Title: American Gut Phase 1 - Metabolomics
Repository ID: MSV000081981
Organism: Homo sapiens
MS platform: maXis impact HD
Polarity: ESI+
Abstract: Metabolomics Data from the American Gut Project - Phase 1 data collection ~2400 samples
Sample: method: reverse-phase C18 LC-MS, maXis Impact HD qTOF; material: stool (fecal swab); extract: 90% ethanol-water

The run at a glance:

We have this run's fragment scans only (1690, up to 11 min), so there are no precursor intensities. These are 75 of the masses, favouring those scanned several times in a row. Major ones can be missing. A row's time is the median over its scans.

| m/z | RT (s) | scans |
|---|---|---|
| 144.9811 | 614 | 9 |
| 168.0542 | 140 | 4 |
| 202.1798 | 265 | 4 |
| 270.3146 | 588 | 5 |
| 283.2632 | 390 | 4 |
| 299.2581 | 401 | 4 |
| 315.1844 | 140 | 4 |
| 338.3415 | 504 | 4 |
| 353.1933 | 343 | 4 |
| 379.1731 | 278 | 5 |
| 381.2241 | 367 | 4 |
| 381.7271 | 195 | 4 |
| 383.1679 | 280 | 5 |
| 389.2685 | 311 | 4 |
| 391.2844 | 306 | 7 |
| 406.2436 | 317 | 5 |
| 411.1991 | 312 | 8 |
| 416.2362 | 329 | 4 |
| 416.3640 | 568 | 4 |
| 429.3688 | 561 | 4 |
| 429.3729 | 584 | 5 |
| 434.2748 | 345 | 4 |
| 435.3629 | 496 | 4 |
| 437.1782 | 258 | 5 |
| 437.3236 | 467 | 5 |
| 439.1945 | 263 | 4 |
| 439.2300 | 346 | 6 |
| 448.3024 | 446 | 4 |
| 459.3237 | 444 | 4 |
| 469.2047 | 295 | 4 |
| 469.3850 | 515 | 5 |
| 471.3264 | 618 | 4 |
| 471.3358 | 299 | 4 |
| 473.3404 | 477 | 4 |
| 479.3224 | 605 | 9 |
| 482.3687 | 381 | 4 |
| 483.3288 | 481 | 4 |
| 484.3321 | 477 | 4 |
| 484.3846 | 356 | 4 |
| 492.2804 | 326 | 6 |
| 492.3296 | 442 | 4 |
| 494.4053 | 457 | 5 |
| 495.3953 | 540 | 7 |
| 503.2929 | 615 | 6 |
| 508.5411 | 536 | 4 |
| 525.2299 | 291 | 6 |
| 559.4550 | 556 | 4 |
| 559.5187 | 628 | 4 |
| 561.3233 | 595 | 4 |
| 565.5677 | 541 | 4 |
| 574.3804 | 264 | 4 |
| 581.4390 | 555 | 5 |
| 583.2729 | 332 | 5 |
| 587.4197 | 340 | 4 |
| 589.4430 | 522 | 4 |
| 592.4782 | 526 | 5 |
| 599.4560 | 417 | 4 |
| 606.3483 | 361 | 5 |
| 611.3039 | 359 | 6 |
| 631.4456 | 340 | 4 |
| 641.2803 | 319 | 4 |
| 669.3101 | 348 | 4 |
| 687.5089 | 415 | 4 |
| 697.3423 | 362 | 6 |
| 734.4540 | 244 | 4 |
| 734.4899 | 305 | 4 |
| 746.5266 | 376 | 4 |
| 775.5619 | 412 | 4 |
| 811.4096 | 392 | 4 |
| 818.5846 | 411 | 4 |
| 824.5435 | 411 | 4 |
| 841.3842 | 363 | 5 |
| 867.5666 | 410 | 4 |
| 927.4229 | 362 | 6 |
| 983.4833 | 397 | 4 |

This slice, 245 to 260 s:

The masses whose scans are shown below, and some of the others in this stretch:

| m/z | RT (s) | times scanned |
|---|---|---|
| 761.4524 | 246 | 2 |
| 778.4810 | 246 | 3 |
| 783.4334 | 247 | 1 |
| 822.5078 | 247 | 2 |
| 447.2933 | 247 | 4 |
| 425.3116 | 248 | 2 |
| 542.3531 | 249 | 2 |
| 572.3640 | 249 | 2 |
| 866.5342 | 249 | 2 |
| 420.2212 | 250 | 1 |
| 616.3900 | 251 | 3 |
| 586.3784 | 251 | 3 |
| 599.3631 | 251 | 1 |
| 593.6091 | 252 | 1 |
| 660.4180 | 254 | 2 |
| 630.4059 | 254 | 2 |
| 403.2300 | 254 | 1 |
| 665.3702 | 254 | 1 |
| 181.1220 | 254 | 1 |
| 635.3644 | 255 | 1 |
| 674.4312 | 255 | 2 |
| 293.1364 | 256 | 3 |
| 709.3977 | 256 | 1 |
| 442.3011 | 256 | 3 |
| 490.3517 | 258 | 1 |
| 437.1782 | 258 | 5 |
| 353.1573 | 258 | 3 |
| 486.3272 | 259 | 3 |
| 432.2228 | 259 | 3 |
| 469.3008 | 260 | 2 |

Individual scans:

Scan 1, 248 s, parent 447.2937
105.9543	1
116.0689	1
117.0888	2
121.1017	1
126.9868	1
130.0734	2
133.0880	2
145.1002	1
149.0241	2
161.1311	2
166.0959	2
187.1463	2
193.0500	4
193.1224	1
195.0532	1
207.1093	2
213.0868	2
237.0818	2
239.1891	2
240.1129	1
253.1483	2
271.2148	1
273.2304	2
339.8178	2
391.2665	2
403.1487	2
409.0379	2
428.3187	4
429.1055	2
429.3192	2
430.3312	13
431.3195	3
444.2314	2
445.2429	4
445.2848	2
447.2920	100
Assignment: Ion formula probably C21H44NaO8+. This ion alone may not settle the call.

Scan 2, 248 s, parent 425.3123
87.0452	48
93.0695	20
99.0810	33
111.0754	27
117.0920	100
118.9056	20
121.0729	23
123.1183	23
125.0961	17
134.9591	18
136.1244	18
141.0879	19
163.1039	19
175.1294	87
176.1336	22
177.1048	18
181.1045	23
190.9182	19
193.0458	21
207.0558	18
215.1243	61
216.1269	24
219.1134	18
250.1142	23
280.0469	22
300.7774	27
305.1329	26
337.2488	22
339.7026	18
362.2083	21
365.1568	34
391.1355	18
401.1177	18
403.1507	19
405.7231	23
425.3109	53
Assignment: Ion formula probably C21H45O8+. A better scan would help confirm this.

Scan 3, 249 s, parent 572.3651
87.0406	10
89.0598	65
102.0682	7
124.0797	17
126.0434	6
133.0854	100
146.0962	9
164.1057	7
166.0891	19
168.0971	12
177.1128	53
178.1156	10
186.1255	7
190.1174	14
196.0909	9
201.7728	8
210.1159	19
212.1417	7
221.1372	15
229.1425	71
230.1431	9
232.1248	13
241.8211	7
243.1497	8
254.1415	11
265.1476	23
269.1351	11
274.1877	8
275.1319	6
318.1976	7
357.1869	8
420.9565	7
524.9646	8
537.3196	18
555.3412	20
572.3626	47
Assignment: Ion formula probably C26H54NO12+. A better scan would help confirm this.
Peak assignments: 89.0598 C4H9O2+; 146.0962 C10H12N+; 164.1057 C10H14NO+; 212.1417 C15H18N+; 221.1372 C10H21O5+; 229.1425 C12H21O4+; 232.1248 C18H16+•; 572.3626 precursor

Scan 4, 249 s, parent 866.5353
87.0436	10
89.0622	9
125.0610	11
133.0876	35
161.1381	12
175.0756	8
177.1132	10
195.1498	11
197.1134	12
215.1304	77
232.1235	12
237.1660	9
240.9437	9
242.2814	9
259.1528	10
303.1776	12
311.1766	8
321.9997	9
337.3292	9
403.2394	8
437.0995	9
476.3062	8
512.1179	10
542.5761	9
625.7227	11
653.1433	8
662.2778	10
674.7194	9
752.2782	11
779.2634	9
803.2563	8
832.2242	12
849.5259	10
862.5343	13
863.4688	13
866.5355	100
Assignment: Ion formula probably C39H80NO19+. A better scan would help confirm this.

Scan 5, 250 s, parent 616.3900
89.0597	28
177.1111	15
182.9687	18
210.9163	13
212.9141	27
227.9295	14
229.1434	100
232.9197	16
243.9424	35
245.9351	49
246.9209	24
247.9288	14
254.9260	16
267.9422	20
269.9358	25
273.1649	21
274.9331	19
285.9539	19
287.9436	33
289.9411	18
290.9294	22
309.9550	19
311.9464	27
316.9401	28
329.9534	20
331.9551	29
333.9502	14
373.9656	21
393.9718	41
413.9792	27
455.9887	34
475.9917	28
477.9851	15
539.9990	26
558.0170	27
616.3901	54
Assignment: Ion formula probably C28H58NO13+. Some main peaks are unassigned, so the spectrum may be mixed.

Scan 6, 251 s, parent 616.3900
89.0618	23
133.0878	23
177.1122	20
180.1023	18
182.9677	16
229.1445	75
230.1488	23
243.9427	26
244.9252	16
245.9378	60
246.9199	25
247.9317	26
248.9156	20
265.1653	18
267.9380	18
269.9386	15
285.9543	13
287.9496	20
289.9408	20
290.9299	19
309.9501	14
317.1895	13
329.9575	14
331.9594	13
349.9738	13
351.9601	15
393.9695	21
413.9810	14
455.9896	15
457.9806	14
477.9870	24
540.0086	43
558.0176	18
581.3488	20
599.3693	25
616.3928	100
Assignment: Ion formula probably C28H58NO13+. A better scan would help confirm this. Some main peaks are unassigned, so the spectrum may be mixed.

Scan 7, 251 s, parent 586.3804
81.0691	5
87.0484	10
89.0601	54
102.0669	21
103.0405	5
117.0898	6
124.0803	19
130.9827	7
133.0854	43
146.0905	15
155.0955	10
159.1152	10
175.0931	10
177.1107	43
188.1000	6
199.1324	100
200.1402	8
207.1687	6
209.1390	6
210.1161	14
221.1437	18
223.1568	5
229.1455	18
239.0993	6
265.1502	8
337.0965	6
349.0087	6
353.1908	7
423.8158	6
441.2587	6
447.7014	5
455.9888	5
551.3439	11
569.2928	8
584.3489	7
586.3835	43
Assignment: C27H56NO12+; most likely C27H52O12 as [M+NH4]+. No structure assigned. A better scan would help confirm this.
Peak assignments: 81.0691 C6H9+; 89.0601 C4H9O2+; 117.0898 C6H13O2+; 199.1324 C11H19O3+; 209.1390 C9H21O5+; 229.1455 C15H19NO+•; 551.3439 C27H51O11+; 586.3835 precursor

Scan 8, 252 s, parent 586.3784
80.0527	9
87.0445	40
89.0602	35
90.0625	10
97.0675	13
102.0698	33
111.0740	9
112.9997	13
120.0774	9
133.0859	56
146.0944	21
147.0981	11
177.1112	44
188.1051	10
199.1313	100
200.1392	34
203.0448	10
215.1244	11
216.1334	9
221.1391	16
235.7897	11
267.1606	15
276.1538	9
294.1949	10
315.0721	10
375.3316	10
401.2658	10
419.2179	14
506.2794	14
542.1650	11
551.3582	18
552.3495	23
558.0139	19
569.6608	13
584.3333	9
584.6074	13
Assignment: C27H56NO12+; most likely C27H52O12 as [M+NH4]+. No structure assigned. A better scan would help confirm this.
Peak assignments: 87.0445 C4H7O2+; 89.0602 C4H9O2+; 199.1313 C11H19O3+; 221.1391 C10H21O5+; 267.1606 C18H21NO+•

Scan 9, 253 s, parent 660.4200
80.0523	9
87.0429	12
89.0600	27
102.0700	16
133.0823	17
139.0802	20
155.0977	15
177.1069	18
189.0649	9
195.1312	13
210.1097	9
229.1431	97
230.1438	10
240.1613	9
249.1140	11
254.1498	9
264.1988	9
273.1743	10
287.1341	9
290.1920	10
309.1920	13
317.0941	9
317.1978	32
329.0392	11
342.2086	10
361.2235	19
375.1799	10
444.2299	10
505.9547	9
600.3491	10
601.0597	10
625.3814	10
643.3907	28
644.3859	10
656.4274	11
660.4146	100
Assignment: Ion formula probably C30H62NO14+. This spectrum alone may not be enough to confirm it.
Peak assignments: 87.0429 C4H7O2+; 89.0600 C4H9O2+; 229.1431 C12H21O4+; 249.1140 C17H15NO+•; 287.1341 C10H23O9+; 317.1978 C19H27NO3+•; 625.3814 C30H57O13+; 643.3907 C30H59O14+; 644.3859 C29H58NO14+; 660.4146 precursor

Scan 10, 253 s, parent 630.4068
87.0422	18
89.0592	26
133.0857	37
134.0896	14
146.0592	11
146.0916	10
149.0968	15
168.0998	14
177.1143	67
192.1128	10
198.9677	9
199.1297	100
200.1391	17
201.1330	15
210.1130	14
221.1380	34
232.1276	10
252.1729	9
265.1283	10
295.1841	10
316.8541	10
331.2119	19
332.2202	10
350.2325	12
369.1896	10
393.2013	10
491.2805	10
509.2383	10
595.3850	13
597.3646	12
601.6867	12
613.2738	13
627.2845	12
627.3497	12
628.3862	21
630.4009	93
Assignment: Ion formula probably C29H60NO13+. A better scan would help confirm this.

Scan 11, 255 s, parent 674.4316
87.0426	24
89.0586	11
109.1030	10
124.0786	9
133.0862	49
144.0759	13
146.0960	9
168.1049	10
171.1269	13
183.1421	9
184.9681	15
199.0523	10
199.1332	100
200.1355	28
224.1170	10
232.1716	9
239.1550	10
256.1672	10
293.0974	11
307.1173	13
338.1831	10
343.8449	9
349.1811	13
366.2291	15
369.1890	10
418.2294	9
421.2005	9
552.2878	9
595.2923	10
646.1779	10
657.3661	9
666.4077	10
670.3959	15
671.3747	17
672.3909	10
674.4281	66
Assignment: Ion formula probably C31H64NO14+. A better scan would help confirm this.

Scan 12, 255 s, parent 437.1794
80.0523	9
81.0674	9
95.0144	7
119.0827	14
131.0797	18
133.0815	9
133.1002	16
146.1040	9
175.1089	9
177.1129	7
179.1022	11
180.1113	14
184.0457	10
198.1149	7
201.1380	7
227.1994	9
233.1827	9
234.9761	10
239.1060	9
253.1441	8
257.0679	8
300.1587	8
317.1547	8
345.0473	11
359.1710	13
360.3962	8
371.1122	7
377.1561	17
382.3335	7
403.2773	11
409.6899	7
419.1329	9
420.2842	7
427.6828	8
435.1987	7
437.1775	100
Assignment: Ion formula probably C20H30NaO9+. A better scan would help confirm this.

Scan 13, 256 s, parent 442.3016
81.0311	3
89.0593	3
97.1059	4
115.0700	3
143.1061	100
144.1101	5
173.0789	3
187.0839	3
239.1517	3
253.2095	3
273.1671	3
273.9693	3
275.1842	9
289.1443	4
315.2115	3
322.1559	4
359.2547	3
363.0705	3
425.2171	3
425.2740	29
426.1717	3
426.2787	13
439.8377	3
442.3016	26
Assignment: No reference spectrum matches. No confident formula. Losses from the precursor: NH3 to 425.2740.

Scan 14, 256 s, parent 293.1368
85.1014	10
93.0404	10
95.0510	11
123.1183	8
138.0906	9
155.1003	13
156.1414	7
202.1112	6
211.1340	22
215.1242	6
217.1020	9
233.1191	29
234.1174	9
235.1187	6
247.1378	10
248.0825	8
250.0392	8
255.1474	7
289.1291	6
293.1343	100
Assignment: Ion formula probably C14H22NaO5+. A better scan would help confirm this.

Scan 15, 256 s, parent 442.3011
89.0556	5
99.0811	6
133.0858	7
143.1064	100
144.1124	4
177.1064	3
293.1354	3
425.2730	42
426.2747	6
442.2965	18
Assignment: [M+NH4]+ of C20H40O9, probably CCCCCC(=O)OCCOCCOCCOCCOCCOCCOCCO.
Peak assignments: 99.0811 C6H11O+ from *C(=O)CCCCC; 143.1064 C8H15O2+ from *CCOC(=O)CCCCC; 425.2730 C20H41O9+; 442.2965 precursor
Structure candidates for C20H40O9 [M+NH4]+, most likely first: CCCCCC(=O)OCCOCCOCCOCCOCCOCCOCCO: 0.72; other: 0.28

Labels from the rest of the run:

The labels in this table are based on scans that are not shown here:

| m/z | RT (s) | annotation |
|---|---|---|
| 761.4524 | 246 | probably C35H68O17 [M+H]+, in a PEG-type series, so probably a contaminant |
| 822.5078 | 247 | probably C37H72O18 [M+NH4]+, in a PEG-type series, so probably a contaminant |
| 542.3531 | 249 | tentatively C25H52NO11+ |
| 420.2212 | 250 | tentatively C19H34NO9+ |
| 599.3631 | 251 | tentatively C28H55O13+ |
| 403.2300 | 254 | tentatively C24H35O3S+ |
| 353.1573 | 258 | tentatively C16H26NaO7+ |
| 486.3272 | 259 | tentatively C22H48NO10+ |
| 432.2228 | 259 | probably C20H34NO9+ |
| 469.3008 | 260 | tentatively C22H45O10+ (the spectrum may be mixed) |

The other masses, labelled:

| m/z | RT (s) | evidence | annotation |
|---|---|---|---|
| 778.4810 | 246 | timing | probably [M+NH4]+ of the molecule that gives 761.4524 (C35H68O17), in a PEG-type series, so probably a contaminant |
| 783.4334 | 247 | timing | probably [M+Na]+ of the molecule that gives 761.4524 (C35H68O17), in a PEG-type series, so probably a contaminant |
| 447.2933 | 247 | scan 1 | tentatively C21H44NaO8+ |
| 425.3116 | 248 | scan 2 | tentatively C21H45O8+ |
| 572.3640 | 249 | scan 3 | tentatively C26H54NO12+ |
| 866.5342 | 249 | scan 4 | tentatively C39H80NO19+, in a PEG-type series, so probably a contaminant |
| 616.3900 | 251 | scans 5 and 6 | tentatively C28H58NO13+ (the spectrum may be mixed) |
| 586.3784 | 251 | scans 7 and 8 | probably C27H52O12 [M+NH4]+ |
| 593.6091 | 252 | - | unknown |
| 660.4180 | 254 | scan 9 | tentatively C30H62NO14+ |
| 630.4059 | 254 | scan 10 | tentatively C29H60NO13+ |
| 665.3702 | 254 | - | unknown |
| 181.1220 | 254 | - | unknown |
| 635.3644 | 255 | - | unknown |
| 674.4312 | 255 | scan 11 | tentatively C31H64NO14+ |
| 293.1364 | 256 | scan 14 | tentatively C14H22NaO5+ |
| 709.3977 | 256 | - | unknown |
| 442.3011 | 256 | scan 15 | likely CCCCCC(=O)OCCOCCOCCOCCOCCOCCOCCO, C20H40O9 [M+NH4]+, usually a lab contaminant |
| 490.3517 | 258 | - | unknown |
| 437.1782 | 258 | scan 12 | tentatively C20H30NaO9+ |

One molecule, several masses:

- At 246 s, 3 masses probably come from one molecule, C35H68O17, in a PEG-type series, so probably a contaminant: 761.4524 [M+H]+, 783.4334 [M+Na]+ and 778.4810 [M+NH4]+.